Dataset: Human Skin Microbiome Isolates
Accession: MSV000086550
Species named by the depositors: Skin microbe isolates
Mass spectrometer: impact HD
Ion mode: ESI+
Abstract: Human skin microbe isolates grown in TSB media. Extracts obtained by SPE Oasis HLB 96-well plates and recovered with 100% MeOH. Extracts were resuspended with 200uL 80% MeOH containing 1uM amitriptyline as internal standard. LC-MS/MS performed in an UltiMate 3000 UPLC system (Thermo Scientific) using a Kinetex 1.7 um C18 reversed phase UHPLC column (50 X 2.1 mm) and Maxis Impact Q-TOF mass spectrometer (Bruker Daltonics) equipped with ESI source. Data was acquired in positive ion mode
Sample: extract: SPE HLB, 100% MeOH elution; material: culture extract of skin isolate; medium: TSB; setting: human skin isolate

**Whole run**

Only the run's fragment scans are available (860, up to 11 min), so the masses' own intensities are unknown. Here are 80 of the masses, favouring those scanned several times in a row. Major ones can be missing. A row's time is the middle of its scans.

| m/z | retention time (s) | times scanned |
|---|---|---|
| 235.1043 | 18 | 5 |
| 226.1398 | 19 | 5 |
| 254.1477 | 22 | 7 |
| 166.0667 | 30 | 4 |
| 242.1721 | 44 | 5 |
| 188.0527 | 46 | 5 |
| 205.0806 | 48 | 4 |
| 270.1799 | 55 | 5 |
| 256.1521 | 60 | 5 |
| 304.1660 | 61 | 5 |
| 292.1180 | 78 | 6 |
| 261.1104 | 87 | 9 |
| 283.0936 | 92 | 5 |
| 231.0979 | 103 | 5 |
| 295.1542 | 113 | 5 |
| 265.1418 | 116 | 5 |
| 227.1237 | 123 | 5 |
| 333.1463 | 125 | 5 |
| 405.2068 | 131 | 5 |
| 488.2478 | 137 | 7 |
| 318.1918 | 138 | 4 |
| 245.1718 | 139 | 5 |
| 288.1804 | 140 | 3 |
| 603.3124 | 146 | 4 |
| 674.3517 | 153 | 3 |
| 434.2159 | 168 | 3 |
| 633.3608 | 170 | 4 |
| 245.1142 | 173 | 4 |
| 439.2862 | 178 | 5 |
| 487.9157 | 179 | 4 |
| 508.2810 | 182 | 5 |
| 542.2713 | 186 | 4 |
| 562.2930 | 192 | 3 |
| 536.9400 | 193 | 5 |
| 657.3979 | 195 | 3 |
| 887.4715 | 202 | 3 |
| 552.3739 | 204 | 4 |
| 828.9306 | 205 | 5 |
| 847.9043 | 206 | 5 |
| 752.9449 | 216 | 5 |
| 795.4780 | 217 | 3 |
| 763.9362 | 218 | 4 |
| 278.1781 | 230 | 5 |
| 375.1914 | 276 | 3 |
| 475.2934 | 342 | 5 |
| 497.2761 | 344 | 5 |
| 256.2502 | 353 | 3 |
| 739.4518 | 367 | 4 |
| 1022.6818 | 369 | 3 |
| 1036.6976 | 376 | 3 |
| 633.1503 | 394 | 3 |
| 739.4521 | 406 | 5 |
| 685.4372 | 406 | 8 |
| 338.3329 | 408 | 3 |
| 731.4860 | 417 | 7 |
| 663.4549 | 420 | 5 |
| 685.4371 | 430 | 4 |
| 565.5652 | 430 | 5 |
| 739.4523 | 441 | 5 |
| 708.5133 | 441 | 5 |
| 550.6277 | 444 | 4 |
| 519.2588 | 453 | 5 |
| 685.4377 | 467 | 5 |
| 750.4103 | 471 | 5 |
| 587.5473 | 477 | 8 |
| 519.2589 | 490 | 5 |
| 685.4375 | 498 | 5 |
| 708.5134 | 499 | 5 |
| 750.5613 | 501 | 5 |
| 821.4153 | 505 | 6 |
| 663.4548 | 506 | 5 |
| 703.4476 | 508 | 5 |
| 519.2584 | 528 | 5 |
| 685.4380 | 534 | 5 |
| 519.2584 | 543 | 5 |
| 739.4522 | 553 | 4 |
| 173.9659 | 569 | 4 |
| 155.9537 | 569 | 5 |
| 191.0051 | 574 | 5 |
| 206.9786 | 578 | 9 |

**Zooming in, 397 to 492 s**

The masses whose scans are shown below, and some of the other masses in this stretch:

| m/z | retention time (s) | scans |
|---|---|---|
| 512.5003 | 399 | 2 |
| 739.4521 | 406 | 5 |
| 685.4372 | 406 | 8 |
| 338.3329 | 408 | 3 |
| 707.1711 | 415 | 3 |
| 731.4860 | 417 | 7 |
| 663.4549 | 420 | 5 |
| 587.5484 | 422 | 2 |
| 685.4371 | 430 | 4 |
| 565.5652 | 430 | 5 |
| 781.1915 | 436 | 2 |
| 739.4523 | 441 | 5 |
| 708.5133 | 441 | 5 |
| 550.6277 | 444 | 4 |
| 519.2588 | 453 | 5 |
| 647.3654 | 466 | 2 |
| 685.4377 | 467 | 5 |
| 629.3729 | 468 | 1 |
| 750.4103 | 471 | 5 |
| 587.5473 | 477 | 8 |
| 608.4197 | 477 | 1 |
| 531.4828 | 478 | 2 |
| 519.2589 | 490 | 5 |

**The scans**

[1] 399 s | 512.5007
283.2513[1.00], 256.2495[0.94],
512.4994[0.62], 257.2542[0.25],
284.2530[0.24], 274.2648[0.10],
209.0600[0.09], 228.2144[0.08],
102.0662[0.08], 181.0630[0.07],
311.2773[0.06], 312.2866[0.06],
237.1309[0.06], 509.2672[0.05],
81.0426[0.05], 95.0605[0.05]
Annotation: Small ions: 102.0662 C3H8N3O+, 95.0605 C5H7N2+.

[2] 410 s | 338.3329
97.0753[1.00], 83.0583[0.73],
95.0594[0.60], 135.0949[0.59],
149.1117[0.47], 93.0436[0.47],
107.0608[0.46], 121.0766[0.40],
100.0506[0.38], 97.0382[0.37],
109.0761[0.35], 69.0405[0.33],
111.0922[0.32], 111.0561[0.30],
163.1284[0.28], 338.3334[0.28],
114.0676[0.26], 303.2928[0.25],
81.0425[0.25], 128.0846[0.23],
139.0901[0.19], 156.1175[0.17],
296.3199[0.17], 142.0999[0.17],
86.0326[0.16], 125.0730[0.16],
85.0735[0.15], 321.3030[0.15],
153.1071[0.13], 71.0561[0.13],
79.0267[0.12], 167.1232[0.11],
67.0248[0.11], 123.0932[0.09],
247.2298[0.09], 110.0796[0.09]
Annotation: Small ions: 111.0922 C6H11N2+, 109.0761 C6H9N2+, 107.0608 C6H7N2+, 100.0506 C3H6N3O+.

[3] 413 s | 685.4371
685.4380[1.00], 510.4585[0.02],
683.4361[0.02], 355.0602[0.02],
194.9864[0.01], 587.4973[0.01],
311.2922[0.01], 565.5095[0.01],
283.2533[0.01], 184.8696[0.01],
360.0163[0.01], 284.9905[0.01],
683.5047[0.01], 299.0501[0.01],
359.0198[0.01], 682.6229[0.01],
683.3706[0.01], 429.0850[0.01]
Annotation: Ion formula C42H63NaO4P+; adduct and structure open. This ion alone may not settle the call.

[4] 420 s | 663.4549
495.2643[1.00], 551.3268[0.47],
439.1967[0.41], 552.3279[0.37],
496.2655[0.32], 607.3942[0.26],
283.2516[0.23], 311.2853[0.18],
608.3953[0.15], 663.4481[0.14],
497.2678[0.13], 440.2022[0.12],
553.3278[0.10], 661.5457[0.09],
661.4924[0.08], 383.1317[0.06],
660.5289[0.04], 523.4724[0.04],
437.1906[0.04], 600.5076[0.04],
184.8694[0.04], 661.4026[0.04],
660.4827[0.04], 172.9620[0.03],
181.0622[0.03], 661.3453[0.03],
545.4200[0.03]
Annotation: Ion formula C42H64O4P+; adduct and structure open. A better scan would help confirm this.

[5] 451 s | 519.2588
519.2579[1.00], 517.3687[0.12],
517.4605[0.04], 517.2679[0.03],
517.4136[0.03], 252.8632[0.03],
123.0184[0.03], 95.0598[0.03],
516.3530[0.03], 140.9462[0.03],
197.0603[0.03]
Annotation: Tentative composition C27H34F3N4O3+. A better scan would help confirm this.

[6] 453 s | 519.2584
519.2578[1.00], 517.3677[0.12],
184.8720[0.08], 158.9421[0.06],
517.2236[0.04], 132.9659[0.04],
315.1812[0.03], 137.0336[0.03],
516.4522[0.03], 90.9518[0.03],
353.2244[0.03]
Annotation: Tentative composition C27H34F3N4O3+. A better scan would help confirm this.

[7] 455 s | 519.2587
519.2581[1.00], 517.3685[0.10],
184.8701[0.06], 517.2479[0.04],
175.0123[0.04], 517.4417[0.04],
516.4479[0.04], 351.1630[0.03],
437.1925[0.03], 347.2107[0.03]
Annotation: Tentative composition C27H34F3N4O3+.

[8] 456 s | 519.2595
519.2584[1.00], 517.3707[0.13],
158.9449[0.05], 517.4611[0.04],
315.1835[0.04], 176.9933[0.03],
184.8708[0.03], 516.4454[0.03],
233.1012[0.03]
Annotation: Tentative composition C27H34F3N4O3+. A better scan would help confirm this.

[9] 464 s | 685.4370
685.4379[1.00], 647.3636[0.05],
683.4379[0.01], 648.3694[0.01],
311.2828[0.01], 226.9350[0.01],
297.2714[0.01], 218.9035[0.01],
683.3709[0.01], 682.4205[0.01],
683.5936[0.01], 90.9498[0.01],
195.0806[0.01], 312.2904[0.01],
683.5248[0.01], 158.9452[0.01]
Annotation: Tentative composition C42H63NaO4P+. This ion alone may not settle the call.

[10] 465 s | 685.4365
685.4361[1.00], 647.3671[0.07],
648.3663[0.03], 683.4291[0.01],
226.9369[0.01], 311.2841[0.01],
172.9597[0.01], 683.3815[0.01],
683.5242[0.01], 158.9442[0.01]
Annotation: Tentative composition C42H63NaO4P+. This ion alone may not settle the call.

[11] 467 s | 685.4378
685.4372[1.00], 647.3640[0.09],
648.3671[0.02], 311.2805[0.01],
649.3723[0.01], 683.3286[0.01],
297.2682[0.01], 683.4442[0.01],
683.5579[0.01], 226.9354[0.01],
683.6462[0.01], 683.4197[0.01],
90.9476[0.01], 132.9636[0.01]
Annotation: Tentative composition C42H63NaO4P+. This ion alone may not settle the call.

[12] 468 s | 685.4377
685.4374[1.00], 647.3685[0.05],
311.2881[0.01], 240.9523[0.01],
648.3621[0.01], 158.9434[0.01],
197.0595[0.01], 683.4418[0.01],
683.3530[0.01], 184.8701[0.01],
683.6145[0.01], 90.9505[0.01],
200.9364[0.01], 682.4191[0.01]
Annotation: Tentative composition C42H63NaO4P+. This ion alone may not settle the call.

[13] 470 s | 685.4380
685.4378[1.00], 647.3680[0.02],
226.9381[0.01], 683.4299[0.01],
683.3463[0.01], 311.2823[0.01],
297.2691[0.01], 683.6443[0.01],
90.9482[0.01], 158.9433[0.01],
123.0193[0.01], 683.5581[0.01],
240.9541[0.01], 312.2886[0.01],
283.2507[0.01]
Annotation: Ion formula C42H63NaO4P+; adduct and structure open. This ion alone may not settle the call.

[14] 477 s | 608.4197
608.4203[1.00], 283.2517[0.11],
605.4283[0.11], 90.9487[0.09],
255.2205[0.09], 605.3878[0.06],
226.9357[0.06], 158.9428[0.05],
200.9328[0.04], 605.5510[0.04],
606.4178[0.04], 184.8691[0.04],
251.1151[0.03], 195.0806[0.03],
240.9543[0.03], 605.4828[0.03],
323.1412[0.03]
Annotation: Tentative composition C31H64NO6P2+. A better scan would help confirm this.

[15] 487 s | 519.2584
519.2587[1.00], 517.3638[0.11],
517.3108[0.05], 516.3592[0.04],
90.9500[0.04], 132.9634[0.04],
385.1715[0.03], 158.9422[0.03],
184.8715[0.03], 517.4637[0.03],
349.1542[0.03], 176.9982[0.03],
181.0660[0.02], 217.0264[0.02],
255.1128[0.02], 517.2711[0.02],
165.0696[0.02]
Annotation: Tentative composition C26H40NaO9+. A better scan would help confirm this.

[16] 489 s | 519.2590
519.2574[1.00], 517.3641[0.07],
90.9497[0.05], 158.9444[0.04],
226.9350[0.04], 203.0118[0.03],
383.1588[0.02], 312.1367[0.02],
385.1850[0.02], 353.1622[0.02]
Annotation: Tentative composition C27H34F3N4O3+. A better scan would help confirm this.

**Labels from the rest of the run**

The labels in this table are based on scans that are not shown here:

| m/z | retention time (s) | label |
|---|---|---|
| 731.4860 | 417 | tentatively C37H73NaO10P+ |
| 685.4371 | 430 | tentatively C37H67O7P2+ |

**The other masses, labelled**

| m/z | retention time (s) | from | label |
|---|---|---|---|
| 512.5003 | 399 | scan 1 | no label |
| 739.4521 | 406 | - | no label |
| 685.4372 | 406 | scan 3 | probably C42H63NaO4P+ |
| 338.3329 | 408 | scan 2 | no label |
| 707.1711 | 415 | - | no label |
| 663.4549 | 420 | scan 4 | probably C42H64O4P+ |
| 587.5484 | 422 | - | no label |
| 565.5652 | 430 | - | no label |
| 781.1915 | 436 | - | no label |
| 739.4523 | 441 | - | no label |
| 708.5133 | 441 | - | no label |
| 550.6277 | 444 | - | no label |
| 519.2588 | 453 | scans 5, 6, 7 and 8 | tentatively C27H34F3N4O3+ |
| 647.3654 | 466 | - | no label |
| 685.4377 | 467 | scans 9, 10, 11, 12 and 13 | tentatively C42H63NaO4P+ |
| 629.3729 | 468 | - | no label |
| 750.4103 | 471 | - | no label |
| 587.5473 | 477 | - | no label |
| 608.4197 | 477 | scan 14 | tentatively C31H64NO6P2+ |
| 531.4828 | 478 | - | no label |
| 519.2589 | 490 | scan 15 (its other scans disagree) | tentatively C26H40NaO9+ |